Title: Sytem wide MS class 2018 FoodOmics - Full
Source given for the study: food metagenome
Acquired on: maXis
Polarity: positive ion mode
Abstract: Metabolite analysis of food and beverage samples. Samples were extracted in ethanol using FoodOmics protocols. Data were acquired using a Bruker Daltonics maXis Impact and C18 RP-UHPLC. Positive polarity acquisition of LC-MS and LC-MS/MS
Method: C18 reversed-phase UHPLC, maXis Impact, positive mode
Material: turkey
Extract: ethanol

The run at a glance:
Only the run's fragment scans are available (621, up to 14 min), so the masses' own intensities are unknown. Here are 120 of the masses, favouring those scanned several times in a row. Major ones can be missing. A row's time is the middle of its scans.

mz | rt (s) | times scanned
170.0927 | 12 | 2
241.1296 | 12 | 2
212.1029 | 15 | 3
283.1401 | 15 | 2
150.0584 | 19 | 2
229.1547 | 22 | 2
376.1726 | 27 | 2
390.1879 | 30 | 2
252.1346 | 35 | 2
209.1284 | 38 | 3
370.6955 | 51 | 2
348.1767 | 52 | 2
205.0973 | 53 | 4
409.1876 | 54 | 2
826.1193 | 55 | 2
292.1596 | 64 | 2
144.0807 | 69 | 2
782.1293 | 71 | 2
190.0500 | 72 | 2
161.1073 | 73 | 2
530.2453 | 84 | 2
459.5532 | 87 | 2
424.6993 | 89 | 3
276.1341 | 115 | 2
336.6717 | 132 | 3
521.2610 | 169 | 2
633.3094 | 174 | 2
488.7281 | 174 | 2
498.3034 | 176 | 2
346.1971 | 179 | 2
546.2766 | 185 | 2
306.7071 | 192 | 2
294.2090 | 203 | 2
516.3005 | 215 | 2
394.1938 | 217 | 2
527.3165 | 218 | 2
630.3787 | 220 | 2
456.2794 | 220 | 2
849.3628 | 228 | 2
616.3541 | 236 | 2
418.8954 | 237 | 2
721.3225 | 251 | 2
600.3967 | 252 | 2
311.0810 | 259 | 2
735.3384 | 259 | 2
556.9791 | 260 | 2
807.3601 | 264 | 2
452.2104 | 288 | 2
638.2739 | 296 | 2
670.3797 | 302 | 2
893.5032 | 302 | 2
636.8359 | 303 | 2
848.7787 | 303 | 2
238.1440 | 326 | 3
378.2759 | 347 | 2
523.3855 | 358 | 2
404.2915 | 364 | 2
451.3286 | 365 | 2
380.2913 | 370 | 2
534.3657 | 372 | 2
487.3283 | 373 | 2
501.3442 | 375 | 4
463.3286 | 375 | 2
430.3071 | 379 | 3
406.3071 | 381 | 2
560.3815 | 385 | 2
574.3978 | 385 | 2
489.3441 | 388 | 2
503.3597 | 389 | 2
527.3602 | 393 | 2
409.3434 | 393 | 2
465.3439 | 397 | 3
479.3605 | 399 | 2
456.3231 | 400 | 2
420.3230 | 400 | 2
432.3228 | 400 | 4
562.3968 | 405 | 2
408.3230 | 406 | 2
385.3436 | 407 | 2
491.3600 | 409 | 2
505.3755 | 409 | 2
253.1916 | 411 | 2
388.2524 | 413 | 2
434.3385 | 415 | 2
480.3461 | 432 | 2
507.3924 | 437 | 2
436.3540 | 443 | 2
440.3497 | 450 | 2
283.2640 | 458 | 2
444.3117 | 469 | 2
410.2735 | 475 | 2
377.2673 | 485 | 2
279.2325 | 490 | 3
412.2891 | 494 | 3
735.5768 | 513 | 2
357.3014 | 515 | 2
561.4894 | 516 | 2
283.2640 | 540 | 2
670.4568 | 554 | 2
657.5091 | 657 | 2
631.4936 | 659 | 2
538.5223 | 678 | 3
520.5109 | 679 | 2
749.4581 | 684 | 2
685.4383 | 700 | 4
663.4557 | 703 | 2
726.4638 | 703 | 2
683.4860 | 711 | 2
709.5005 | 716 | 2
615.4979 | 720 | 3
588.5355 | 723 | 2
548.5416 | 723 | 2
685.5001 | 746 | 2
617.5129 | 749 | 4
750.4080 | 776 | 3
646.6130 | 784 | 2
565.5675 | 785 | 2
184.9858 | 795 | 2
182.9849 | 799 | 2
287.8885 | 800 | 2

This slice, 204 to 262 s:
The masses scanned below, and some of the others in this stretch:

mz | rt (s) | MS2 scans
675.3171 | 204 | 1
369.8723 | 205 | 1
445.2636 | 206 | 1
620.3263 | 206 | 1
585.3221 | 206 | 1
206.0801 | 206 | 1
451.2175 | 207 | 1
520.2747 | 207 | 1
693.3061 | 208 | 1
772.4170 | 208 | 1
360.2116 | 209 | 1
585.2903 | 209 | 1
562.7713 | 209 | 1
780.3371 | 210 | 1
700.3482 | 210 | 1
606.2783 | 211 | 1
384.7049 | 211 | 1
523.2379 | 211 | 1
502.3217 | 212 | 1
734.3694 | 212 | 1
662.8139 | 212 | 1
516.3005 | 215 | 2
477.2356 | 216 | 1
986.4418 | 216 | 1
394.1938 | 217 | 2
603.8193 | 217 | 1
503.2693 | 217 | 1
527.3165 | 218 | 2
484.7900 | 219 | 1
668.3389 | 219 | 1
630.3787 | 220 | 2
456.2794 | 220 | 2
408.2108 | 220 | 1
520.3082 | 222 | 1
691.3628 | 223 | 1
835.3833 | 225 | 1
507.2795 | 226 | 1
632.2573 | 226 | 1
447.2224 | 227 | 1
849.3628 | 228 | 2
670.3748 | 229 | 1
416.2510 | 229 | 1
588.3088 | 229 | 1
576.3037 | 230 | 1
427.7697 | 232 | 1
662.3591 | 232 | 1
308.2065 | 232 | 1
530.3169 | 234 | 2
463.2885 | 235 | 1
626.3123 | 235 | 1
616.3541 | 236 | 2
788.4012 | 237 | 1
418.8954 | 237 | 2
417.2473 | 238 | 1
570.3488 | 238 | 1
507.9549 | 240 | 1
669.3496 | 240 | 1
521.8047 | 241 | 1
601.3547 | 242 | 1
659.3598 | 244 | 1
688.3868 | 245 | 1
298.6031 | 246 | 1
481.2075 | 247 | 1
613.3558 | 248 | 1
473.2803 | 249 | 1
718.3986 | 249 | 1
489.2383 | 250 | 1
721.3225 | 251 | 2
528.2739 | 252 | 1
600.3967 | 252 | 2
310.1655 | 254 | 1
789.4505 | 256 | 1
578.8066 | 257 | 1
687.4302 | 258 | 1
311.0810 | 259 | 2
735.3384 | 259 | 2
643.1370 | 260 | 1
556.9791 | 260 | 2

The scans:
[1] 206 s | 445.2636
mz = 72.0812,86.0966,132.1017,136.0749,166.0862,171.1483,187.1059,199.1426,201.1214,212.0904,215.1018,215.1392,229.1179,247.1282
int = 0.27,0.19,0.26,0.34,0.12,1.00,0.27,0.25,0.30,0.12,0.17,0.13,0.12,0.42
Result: Ion C20H37N4O7+, likely [M+H]+ of C20H36N4O7; structure open.
Peak formulas, by exact mass:
- 72.0812: C4H10N+
- 86.0966: C5H12N+
- 132.1017: C6H14NO2+
- 136.0749: C6H8N4+•
- 166.0862: C9H12NO2+
- 215.1018: C9H15N2O4+
- 215.1392: C10H19N2O3+
- 229.1179: C10H17N2O4+
- 247.1282: C10H19N2O5+
Chance of each structure for C20H36N4O7 [M+H]+:
- 16% CC(C)CC(NC(=O)C(CC(=O)O)NC(=O)C(NC(=O)C(N)C(C)C)C(C)C)C(=O)O (in silico)
- 5% CCC(C)C(NC(=O)C(CC(=O)O)NC(=O)C(NC(=O)C(N)C(C)C)C(C)C)C(=O)O (in silico)
- 79% other

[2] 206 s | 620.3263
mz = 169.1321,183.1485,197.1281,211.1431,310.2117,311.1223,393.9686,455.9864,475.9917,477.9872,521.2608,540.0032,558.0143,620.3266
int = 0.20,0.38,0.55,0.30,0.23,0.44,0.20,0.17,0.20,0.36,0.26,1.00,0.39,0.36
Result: Ion C30H46N5O9+, likely [M+H]+ of C30H45N5O9; structure open. A better scan would help confirm this.
Peak formulas, by exact mass:
- 197.1281: C10H17N2O2+
- 211.1431: C9H17N5O+•
- 310.2117: C16H28N3O3+
- 521.2608: C25H37N4O8+ (C5H9NO lost)
- 620.3266: C30H46N5O9+ precursor
Chance of each structure for C30H45N5O9 [M+H]+:
- 7% CC(C)CC(NC(=O)C1CCCN1C(=O)C(N)C(C)C)C(=O)NC(Cc1ccc(O)cc1)C(=O)NC(CCC(=O)O)C(=O)O (in silico)
- 4% CCC(C)C(NC(=O)C1CCCN1C(=O)C(N)C(C)C)C(=O)NC(Cc1ccc(O)cc1)C(=O)NC(CCC(=O)O)C(=O)O (in silico)
- 89% other

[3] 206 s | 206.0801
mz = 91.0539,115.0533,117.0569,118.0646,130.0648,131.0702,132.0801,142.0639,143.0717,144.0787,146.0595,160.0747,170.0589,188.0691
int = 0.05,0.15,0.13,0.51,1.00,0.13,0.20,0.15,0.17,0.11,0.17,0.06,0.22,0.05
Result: Likely Indolelactic acid, O=C(O)C(O)Cc1c[nH]c2ccccc12 (C11H11NO3, [M+H]+). Class: Indoles and derivatives.
Peak formulas, by exact mass:
- 91.0539: C7H7+
- 117.0569: C8H7N+•
- 118.0646: C8H8N+ (*c1c[nH]c2ccccc12)
- 130.0648: C9H8N+ indolylmethyl (quinolinium)
- 132.0801: C9H10N+ (*Cc1c[nH]c2ccccc12)
- 146.0595: C9H8NO+ (C2H4O2 lost)
Chance of each structure for C11H11NO3 [M+H]+:
- 90% Indolelactic acid, O=C(O)C(O)Cc1c[nH]c2ccccc12
- 10% other

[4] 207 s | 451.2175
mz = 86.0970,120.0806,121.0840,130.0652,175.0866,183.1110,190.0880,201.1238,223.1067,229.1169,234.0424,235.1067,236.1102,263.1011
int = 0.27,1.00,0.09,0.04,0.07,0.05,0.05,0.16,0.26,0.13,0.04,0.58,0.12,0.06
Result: Tentative composition C19H32N4NaO7+. Another ion of the same compound would help confirm this.
Peak formulas, by exact mass:
- 86.0970: C5H12N+
- 120.0806: C8H10N+
- 175.0866: C10H11N2O+
- 183.1110: C7H16N2NaO2+
- 201.1238: C9H17N2O3+
- 229.1169: C8H18N2NaO4+
- 235.1067: C10H16N2NaO3+
- 263.1011: C11H16N2NaO4+

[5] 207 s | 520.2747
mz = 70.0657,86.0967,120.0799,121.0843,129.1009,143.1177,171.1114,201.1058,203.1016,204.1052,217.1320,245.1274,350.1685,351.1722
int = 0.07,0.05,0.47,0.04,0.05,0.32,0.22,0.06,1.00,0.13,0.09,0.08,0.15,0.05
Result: Ion C25H38N5O7+, likely [M+H]+ of C25H37N5O7; structure open. Class: Polypeptides.
Peak formulas, by exact mass:
- 70.0657: C4H8N+
- 86.0967: C5H12N+
- 143.1177: C7H15N2O+
- 350.1685: C12H24N5O7+

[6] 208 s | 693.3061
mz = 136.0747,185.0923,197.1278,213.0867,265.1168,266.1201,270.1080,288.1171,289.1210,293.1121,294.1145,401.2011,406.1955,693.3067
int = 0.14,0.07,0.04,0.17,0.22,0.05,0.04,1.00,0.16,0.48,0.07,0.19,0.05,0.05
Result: Ion C31H45N6O12+, likely [M+H]+ of C31H44N6O12; structure open.
Peak formulas, by exact mass:
- 136.0747: C6H8N4+•
- 185.0923: C8H13N2O3+
- 197.1278: C10H17N2O2+
- 213.0867: C9H13N2O4+
- 693.3067: C31H45N6O12+ precursor

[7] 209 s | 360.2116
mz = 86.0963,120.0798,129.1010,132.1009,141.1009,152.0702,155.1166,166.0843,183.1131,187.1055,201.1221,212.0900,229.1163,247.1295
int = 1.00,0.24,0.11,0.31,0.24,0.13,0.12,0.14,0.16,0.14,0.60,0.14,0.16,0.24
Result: Ion formula C16H30N3O6+; adduct and structure open. A better scan would help confirm this.

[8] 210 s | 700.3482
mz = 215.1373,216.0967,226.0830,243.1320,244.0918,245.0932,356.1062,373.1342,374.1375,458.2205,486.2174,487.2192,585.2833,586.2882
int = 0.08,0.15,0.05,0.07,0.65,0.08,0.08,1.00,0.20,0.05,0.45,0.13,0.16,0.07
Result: Unassigned.

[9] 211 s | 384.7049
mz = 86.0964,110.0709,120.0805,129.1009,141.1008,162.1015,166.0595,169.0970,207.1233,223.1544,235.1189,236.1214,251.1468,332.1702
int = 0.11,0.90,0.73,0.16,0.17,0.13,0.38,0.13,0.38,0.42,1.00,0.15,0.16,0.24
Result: Low-mass fragments fit 120.0805 C8H10N+, 110.0709 C5H8N3+, 86.0964 C5H12N+.

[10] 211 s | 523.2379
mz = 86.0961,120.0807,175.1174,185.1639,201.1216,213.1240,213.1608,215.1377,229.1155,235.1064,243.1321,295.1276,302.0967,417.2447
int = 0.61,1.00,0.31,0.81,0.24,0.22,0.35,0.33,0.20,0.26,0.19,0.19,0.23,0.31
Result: Tentative composition C24H35N4O9+. A better scan would help confirm this.
Peak formulas, by exact mass:
- 86.0961: C5H12N+
- 120.0807: C8H10N+
- 213.1240: C10H17N2O3+
- 213.1608: C11H21N2O2+
- 229.1155: C5H17N4O6+
- 295.1276: C14H19N2O5+
Chance of each structure for C24H34N4O9 [M+H]+:
- 10% CC(C)CC(NC(=O)C(CC(=O)O)NC(=O)C(N)Cc1ccccc1)C(=O)NC(CCC(=O)O)C(=O)O (in silico)
- 90% other

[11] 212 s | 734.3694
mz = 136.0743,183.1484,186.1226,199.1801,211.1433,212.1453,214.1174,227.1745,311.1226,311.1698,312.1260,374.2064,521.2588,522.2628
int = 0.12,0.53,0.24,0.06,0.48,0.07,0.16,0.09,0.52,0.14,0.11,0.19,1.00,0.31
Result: Tentative composition C34H52N7O11+. A better scan would help confirm this.
Peak formulas, by exact mass:
- 136.0743: C6H8N4+•
- 199.1801: C11H23N2O+
- 214.1174: C7H14N6O2+•
- 311.1698: C13H27O8+

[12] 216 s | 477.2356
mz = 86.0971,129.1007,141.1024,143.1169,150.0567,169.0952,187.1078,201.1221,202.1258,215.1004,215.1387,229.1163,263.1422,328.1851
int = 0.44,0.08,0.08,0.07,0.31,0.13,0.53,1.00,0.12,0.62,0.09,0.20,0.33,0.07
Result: Low-mass fragments fit 86.0971 C5H12N+.

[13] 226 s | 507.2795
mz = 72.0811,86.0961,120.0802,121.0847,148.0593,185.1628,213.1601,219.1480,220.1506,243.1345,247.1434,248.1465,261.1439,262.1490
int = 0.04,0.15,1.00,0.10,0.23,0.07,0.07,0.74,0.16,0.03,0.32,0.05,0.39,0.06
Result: Ion formula C25H39N4O7+; adduct and structure open. Class: Polypeptides.
Peak formulas, by exact mass:
- 86.0961: C5H12N+
- 120.0802: C8H10N+
- 213.1601: C11H21N2O2+
- 247.1434: C14H19N2O2+
- 261.1439: C11H21N2O5+

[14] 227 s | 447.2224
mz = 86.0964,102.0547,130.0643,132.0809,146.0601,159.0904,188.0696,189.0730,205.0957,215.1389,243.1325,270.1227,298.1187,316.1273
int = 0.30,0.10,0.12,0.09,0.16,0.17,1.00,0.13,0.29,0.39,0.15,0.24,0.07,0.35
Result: Ion C22H31N4O6+, likely [M+H]+ of C22H30N4O6; structure open.
Peak formulas, by exact mass:
- 86.0964: C5H12N+
- 102.0547: C4H8NO2+
- 132.0809: C9H10N+
- 146.0601: C9H8NO+
- 188.0696: C9H8N4O+•
- 215.1389: C10H19N2O3+
- 270.1227: C15H16N3O2+
- 298.1187: C16H16N3O3+
Chance of each structure for C22H30N4O6 [M+H]+:
- 46% CC(C)CC(N)C(=O)NC(CCC(=O)O)C(=O)NC(Cc1c[nH]c2ccccc12)C(=O)O
- 15% Neogen, CCC(C)C(N)C(=O)NC(CCC(=O)O)C(=O)NC(Cc1c[nH]c2ccccc12)C(=O)O
- 39% other

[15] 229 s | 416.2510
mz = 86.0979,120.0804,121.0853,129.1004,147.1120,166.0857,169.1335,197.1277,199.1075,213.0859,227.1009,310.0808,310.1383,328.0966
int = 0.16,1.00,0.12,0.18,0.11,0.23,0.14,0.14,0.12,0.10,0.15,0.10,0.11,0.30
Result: Low-mass fragments fit 120.0804 C8H10N+.

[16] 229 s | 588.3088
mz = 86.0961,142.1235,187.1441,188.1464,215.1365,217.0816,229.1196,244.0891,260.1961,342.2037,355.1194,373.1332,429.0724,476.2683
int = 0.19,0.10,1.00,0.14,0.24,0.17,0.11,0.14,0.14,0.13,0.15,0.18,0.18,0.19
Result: Low-mass fragments fit 142.1235 C8H16NO+, 86.0961 C5H12N+.

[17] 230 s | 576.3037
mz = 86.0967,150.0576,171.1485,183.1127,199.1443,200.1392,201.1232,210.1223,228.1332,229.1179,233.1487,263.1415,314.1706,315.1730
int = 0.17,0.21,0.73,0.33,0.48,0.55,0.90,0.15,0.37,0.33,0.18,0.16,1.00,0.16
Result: Ion C25H46N5O8S+, likely [M+H]+ of C25H45N5O8S; structure open. Class: Carboxylic acids and derivatives.
Peak formulas, by exact mass:
- 86.0967: C5H12N+
- 150.0576: C5H12NO2S+
- 183.1127: C9H15N2O2+
- 199.1443: C10H19N2O2+
- 200.1392: C9H18N3O2+
- 201.1232: C9H17N2O3+
- 229.1179: C10H17N2O4+
Chance of each structure for C25H45N5O8S [M+H]+:
- 9% CSCCC(NC(=O)C(CC(C)C)NC(=O)C(CC(=O)O)NC(=O)C(NC(=O)C(N)C(C)C)C(C)C)C(=O)O (in silico)
- 5% CCC(C)C(NC(=O)C(CC(=O)O)NC(=O)C(NC(=O)C(N)C(C)C)C(C)C)C(=O)NC(CCSC)C(=O)O (in silico)
- 86% other

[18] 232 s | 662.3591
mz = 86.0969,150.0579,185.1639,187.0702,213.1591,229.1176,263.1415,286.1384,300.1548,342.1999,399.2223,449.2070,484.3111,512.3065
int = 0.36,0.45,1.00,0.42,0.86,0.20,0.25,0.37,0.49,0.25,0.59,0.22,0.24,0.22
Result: Low-mass fragments fit 86.0969 C5H12N+.

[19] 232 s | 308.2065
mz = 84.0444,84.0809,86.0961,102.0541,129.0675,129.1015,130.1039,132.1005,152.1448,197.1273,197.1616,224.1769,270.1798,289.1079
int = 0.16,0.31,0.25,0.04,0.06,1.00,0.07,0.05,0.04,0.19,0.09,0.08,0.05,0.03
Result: Low-mass fragments fit 86.0961 C5H12N+, 84.0809 C5H10N+, 84.0444 C4H6NO+.

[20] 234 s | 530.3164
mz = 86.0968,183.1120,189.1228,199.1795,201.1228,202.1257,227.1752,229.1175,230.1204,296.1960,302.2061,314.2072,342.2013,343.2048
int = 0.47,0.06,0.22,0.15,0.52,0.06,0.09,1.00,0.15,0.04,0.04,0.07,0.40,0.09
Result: Ion C24H44N5O8+, likely [M+H]+ of C24H43N5O8; structure open. Class: Polypeptides.
Peak formulas, by exact mass:
- 86.0968: C5H12N+
- 189.1228: C8H17N2O3+
- 201.1228: C9H17N2O3+
- 227.1752: C12H23N2O2+
- 296.1960: C15H26N3O3+
- 314.2072: C15H28N3O4+
- 342.2013: C16H28N3O5+

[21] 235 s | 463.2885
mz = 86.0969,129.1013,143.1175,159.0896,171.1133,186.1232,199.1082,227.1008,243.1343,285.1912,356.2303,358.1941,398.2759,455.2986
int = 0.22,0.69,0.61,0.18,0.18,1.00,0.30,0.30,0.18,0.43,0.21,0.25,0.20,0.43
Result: Low-mass fragments fit 86.0969 C5H12N+.

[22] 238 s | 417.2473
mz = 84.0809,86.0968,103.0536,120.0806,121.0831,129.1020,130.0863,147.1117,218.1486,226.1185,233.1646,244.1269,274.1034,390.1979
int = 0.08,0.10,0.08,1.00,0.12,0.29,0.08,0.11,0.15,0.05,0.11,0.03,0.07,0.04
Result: Low-mass fragments fit 120.0806 C8H10N+, 103.0536 C8H7+, 86.0968 C5H12N+, 84.0809 C5H10N+.

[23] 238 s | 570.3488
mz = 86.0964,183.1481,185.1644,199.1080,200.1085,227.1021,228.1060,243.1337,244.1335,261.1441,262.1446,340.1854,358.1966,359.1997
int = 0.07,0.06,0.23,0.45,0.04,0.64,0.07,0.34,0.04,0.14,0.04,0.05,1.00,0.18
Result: [M+H]+ of C27H47N5O8; a weak lead is CC(C)CC(NC(=O)C(CC(C)C)NC(=O)C1CCCN1C(=O)C(N)C(C)C)C(=O)NC(CCC(=O)O)C(=O)O or something close to it.
Peak formulas, by exact mass:
- 86.0964: C5H12N+
- 185.1644: C10H21N2O+
- 199.1080: C9H15N2O3+
- 227.1021: C10H15N2O4+
- 243.1337: C11H19N2O4+
- 244.1335: C15H18NO2+
- 261.1441: C11H21N2O5+
- 340.1854: C16H26N3O5+
- 358.1966: C16H28N3O6+

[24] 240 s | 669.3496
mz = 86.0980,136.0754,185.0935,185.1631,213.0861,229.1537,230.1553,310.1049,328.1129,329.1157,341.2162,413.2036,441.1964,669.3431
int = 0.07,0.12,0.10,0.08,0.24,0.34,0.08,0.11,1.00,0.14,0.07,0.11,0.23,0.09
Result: Ion C30H49N6O11+, likely [M+H]+ of C30H48N6O11; structure open.
Peak formulas, by exact mass:
- 136.0754: C8H10NO+
- 310.1049: C13H16N3O6+
- 669.3431: C30H49N6O11+ precursor

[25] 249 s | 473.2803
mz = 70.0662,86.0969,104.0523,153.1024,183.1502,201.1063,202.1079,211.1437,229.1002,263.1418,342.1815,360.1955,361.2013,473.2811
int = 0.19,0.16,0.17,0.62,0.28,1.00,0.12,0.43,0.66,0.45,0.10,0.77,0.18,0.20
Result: Ion C22H41N4O5S+, likely [M+H]+ of C22H40N4O5S; structure open.
Peak formulas, by exact mass:
- 86.0969: C5H12N+
- 104.0523: C4H10NS+
- 153.1024: C8H13N2O+
- 183.1502: C10H19N2O+
- 201.1063: C9H17N2OS+
- 211.1437: C11H19N2O2+
- 263.1418: C11H23N2O3S+
- 360.1955: C16H30N3O4S+
- 473.2811: C22H41N4O5S+ precursor
Chance of each structure for C22H40N4O5S [M+H]+:
- 4% CCC(C)C(N)C(=O)N1CCCC1C(=O)NC(CCSC)C(=O)NC(CC(C)C)C(=O)O (in silico)
- 4% CCC(C)C(N)C(=O)N1CCCC1C(=O)NC(CCSC)C(=O)NC(C(=O)O)C(C)CC (in silico)
- 3% CCC(C)C(NC(=O)C(CCSC)NC(=O)C1CCCN1C(=O)C(N)CC(C)C)C(=O)O (in silico)
- 89% other

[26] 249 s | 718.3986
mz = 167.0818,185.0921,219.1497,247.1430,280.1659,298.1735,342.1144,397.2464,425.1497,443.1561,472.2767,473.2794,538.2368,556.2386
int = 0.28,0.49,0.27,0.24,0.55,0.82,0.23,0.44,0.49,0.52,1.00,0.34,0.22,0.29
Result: Tentative composition C43H52N5O5+.
Peak formulas, by exact mass:
- 167.0818: C8H11N2O2+
- 185.0921: C8H13N2O3+
- 219.1497: C13H19N2O+
- 280.1659: C14H22N3O3+
- 298.1735: C23H22+•
- 342.1144: C22H16NO3+
- 397.2464: C19H33N4O5+
- 425.1497: C26H21N2O4+
- 472.2767: C33H34N3+
- 538.2368: C32H32N3O5+
- 556.2386: C36H32N2O4+•

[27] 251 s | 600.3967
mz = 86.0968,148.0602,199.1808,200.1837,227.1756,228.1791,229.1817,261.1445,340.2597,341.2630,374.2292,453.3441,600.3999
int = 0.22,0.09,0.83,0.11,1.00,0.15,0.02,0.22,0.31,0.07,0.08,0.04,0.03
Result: Ion C29H54N5O8+, likely [M+H]+ of C29H53N5O8; structure open.
Peak formulas, by exact mass:
- 86.0968: C5H12N+
- 148.0602: C5H10NO4+
- 199.1808: C11H23N2O+
- 227.1756: C12H23N2O2+
- 261.1445: C11H21N2O5+
- 340.2597: C18H34N3O3+
- 374.2292: C17H32N3O6+
- 600.3999: C29H54N5O8+ precursor

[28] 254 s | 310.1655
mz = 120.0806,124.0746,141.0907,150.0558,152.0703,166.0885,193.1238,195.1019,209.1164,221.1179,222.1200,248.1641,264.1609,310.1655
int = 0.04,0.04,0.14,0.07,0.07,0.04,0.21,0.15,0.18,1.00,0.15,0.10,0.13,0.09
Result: Tentative composition C16H24NO5+.
Peak formulas, by exact mass:
- 120.0806: C8H10N+
- 141.0907: C8H13O2+
- 150.0558: C8H8NO2+
- 152.0703: C8H10NO2+
- 195.1019: C11H15O3+
- 209.1164: C12H17O3+
- 221.1179: C13H17O3+ (C3H7NO2 lost)
- 248.1641: C15H22NO2+ (CH2O3 lost)
- 264.1609: C15H22NO3+ (CH2O2 lost)
- 310.1655: C16H24NO5+ precursor

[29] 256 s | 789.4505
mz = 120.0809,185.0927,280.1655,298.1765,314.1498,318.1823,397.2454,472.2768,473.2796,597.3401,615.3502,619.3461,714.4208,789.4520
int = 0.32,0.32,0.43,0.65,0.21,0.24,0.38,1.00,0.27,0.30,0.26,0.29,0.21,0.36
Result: Ion C38H61N8O10+, likely [M+H]+ of C38H60N8O10; structure open.
Peak formulas, by exact mass:
- 120.0809: C8H10N+
- 185.0927: C8H13N2O3+
- 280.1655: C14H22N3O3+
- 314.1498: C17H20N3O3+
- 318.1823: C17H24N3O3+
- 472.2768: C21H38N5O7+
- 714.4208: C36H56N7O8+ (C2H5NO2 lost)
- 789.4520: C38H61N8O10+ precursor

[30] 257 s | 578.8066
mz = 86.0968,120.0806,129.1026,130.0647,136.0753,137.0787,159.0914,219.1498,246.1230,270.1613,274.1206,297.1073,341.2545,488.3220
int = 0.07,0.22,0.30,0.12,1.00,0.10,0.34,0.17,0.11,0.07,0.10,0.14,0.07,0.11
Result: Low-mass fragments fit 159.0914 C10H11N2+, 130.0647 C9H8N+, 129.1026 C6H13N2O+, 120.0806 C8H10N+, 86.0968 C5H12N+.

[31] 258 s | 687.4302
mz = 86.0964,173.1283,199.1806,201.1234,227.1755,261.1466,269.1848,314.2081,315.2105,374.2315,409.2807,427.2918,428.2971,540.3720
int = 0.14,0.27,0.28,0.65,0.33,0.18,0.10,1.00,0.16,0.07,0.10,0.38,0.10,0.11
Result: Ion C32H59N6O10+, likely [M+H]+ of C32H58N6O10; structure open. Class: Carboxylic acids and derivatives.
Peak formulas, by exact mass:
- 86.0964: C5H12N+
- 173.1283: C8H17N2O2+
- 199.1806: C11H23N2O+
- 201.1234: C9H17N2O3+
- 227.1755: C12H23N2O2+
- 261.1466: C12H17N6O+
- 314.2081: C15H28N3O4+
- 540.3720: C26H54NO10+

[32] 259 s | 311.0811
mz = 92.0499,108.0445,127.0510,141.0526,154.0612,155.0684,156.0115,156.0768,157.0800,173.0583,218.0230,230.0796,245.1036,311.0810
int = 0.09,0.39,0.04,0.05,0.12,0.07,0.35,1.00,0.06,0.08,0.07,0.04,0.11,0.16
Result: Likely Sulfadimethoxine, COc1cc(NS(=O)(=O)c2ccc(N)cc2)nc(OC)n1 (C12H14N4O4S, [M+H]+). Class: Benzene and substituted derivatives.
Peak formulas, by exact mass:
- 92.0499: C6H6N+ (*c1ccc(N)cc1)
- 108.0445: C6H6NO+
- 127.0510: C5H7N2O2+
- 154.0612: C6H8N3O2+ (*Nc1cc(OC)nc(OC)n1)
- 156.0115: C6H6NO2S+ (*S(=O)(=O)c1ccc(N)cc1)
- 156.0768: C6H10N3O2+ (*Nc1cc(OC)nc(OC)n1)
- 218.0230: C6H8N3O4S+ (*S(=O)(=O)Nc1cc(OC)nc(OC)n1)
- 245.1036: C12H13N4O2+ (H2O2S lost)
- 311.0810: C12H15N4O4S+ precursor
Chance of each structure for C12H14N4O4S [M+H]+:
- 79% Sulfadimethoxine, COc1cc(NS(=O)(=O)c2ccc(N)cc2)nc(OC)n1
- 9% sulphamoprine, COc1cc(OC)nc(NS(=O)(=O)c2ccc(N)cc2)n1
- 5% Sulfadoxine, COc1ncnc(NS(=O)(=O)c2ccc(N)cc2)c1OC
- 7% other

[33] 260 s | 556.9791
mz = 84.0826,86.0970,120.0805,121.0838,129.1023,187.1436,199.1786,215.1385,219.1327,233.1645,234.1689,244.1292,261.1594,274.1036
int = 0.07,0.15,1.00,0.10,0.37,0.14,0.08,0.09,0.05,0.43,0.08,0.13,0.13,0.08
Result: Low-mass fragments fit 120.0805 C8H10N+, 86.0970 C5H12N+.

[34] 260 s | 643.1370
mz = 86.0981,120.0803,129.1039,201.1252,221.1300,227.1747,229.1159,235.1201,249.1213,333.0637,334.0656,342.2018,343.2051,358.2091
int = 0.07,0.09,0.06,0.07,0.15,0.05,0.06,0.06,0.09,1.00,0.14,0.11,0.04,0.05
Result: Elutes with scan 32, and the two masses fit one molecule, C12H14N4O4S, as [M+H]+ there and [2M+Na]+ here. That would make the ion C24H28N8NaO8S2+.
Peak formulas, by exact mass:
- 120.0803: C8H10N+
- 201.1252: C12H18NaO+

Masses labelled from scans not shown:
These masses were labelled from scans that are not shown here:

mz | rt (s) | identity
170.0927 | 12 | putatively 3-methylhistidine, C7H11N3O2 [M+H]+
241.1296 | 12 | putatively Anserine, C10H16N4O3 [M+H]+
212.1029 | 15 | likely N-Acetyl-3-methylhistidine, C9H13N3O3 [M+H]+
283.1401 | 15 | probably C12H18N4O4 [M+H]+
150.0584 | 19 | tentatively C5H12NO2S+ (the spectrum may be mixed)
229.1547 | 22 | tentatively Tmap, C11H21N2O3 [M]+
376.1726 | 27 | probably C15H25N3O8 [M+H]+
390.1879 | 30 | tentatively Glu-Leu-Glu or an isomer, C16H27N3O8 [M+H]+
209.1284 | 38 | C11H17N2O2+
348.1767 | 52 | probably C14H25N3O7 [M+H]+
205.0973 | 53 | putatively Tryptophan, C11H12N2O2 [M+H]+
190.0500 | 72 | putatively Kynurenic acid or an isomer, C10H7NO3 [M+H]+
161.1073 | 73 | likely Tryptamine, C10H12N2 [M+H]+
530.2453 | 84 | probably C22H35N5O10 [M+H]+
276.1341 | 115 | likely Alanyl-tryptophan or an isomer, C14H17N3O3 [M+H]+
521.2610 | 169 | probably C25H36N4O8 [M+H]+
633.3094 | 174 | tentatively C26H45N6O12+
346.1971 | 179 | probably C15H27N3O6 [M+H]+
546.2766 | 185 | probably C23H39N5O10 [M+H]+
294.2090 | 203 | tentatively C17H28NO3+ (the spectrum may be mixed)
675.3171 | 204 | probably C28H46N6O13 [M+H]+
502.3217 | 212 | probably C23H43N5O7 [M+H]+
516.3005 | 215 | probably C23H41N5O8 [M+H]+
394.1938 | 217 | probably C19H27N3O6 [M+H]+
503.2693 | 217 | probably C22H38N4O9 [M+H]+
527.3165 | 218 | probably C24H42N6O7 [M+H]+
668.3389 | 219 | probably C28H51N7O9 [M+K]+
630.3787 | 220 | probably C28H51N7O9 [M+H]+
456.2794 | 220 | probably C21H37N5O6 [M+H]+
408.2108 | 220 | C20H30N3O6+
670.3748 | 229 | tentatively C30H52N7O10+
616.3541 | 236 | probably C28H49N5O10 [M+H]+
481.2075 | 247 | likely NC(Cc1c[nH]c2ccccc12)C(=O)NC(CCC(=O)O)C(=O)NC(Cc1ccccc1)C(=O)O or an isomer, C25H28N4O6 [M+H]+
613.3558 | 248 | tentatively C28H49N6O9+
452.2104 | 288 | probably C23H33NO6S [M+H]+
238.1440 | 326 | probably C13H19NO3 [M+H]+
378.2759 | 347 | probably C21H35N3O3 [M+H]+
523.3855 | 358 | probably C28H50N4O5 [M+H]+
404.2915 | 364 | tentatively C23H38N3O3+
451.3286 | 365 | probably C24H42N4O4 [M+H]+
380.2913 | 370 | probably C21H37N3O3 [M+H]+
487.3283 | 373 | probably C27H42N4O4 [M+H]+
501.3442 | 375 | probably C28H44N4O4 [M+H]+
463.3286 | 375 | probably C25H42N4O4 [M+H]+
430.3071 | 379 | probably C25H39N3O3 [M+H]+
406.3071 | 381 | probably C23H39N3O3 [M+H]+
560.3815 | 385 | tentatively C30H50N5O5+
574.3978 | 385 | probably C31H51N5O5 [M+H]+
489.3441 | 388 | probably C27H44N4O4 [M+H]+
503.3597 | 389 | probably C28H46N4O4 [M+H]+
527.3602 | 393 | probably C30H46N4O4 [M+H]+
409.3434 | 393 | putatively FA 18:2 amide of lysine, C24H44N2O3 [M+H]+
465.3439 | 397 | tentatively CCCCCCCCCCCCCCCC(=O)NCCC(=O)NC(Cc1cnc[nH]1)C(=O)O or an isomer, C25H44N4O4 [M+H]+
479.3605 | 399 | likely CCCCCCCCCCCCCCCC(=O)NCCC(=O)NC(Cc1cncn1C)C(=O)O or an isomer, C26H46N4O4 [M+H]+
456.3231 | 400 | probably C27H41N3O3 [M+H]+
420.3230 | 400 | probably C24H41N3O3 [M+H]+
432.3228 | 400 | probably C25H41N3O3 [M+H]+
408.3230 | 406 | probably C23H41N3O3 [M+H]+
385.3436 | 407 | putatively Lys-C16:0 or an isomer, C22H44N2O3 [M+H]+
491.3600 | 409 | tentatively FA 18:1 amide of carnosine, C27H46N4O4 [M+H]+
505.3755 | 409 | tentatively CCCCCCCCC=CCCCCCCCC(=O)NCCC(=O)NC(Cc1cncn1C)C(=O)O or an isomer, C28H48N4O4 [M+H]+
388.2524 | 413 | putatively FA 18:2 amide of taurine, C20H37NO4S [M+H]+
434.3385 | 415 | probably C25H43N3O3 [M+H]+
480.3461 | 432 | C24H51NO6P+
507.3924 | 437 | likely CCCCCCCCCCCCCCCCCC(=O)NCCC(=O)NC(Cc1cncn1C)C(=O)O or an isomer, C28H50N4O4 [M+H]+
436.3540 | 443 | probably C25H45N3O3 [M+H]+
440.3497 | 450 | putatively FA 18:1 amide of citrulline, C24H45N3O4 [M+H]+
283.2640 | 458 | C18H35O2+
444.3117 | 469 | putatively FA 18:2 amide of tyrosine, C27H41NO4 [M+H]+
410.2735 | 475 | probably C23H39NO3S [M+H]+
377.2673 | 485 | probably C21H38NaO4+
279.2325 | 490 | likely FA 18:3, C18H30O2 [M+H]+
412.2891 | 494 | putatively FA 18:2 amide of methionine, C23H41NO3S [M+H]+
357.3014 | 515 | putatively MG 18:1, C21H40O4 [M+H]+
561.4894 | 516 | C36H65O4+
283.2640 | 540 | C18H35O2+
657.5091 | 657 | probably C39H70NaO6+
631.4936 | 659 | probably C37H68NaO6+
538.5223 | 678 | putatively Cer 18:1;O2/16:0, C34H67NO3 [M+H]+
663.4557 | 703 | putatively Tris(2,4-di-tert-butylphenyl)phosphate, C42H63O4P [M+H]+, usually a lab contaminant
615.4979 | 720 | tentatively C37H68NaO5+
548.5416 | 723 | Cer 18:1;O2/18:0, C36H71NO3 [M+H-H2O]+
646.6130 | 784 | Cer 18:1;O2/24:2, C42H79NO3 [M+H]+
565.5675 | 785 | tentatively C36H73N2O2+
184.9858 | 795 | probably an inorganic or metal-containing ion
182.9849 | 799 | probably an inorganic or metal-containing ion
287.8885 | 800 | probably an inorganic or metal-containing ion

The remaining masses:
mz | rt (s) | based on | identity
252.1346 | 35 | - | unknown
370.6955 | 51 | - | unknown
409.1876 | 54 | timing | probably [2M+H]+ of the molecule that gives 205.0973 (putatively Tryptophan)
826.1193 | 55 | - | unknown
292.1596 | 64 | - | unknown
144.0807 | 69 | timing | probably [M+H-NH3]+ of the molecule that gives 161.1073 (likely Tryptamine)
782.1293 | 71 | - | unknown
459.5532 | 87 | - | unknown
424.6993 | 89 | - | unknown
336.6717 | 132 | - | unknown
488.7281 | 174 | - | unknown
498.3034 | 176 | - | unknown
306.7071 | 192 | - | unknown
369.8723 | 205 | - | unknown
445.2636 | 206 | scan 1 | probably C20H36N4O7 [M+H]+
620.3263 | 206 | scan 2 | probably C30H45N5O9 [M+H]+
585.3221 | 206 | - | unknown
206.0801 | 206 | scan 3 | likely Indolelactic acid, C11H11NO3 [M+H]+
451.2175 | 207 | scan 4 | tentatively C19H32N4NaO7+
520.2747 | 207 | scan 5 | probably C25H37N5O7 [M+H]+
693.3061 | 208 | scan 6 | probably C31H44N6O12 [M+H]+
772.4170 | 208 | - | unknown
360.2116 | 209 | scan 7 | probably C16H30N3O6+
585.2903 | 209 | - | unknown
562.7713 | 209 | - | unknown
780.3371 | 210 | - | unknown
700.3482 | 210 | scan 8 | unknown
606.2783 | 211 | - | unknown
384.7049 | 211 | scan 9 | unknown
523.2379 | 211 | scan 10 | tentatively C24H35N4O9+
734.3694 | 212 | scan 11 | tentatively C34H52N7O11+
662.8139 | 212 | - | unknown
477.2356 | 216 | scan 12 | unknown
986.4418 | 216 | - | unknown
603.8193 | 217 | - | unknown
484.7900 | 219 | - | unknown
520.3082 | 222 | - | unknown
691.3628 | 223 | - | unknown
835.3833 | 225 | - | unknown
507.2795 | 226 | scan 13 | C25H39N4O7+
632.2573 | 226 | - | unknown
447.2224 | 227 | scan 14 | probably C22H30N4O6 [M+H]+
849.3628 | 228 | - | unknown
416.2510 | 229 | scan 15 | unknown
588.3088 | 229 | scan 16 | unknown
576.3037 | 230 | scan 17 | probably C25H45N5O8S [M+H]+
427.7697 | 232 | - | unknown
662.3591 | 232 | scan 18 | unknown
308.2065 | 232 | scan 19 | unknown
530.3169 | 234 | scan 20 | probably C24H43N5O8 [M+H]+
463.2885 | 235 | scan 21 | unknown
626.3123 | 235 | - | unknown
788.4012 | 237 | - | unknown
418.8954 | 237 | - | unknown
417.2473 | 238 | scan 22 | unknown
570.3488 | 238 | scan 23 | tentatively CC(C)CC(NC(=O)C(CC(C)C)NC(=O)C1CCCN1C(=O)C(N)C(C)C)C(=O)NC(CCC(=O)O)C(=O)O or an isomer, C27H47N5O8 [M+H]+
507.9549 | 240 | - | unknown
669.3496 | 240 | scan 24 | probably C30H48N6O11 [M+H]+
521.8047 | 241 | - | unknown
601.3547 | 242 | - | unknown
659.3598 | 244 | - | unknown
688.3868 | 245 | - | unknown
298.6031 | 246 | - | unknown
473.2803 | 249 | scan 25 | probably C22H40N4O5S [M+H]+
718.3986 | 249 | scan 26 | tentatively C43H52N5O5+
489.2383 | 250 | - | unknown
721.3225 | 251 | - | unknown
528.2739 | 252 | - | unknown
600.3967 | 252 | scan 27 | probably C29H53N5O8 [M+H]+
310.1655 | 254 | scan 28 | tentatively C16H24NO5+
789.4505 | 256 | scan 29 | probably C38H60N8O10 [M+H]+
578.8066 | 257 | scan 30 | unknown
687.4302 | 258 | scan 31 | probably C32H58N6O10 [M+H]+
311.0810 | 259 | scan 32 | likely Sulfadimethoxine, C12H14N4O4S [M+H]+, often an added standard
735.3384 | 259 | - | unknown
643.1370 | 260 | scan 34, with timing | probably [2M+Na]+ of the molecule that gives 311.0810 (likely Sulfadimethoxine), often an added standard
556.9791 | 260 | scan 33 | unknown
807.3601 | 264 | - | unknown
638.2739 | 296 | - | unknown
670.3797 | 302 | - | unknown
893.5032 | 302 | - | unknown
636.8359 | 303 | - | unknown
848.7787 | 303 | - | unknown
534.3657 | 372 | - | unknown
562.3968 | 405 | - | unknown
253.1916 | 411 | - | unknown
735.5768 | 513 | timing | probably [2M+Na]+ of the molecule that gives 357.3014 (putatively MG 18:1)
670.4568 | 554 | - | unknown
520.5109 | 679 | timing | probably [M+H-H2O]+ of the molecule that gives 538.5223 (putatively Cer 18:1;O2/16:0)
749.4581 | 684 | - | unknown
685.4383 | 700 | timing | probably [M+Na]+ of the molecule that gives 663.4557 (putatively Tris(2,4-di-tert-butylphenyl)phosphate), usually a lab contaminant
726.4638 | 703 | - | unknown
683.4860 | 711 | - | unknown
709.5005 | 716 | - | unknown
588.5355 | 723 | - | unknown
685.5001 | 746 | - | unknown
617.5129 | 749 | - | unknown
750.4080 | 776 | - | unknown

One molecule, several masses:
- At 53 s, 2 masses probably come from one molecule, putatively Tryptophan (C11H12N2O2): 205.0973 [M+H]+ and 409.1876 [2M+H]+.
- At 73 s, 2 masses probably come from one molecule, likely Tryptamine (C10H12N2): 161.1073 [M+H]+ and 144.0807 [M+H-NH3]+.
- At 259 s, 2 masses probably come from one molecule, likely Sulfadimethoxine (C12H14N4O4S), often an added standard: 311.0810 [M+H]+ and 643.1370 [2M+Na]+.
- At 515 s, 2 masses probably come from one molecule, putatively MG 18:1 (C21H40O4): 357.3014 [M+H]+ and 735.5768 [2M+Na]+.
- At 678 s, 2 masses probably come from one molecule, putatively Cer 18:1;O2/16:0 (C34H67NO3): 538.5223 [M+H]+ and 520.5109 [M+H-H2O]+.
- At 703 s, 2 masses probably come from one molecule, putatively Tris(2,4-di-tert-butylphenyl)phosphate (C42H63O4P), usually a lab contaminant: 663.4557 [M+H]+ and 685.4383 [M+Na]+.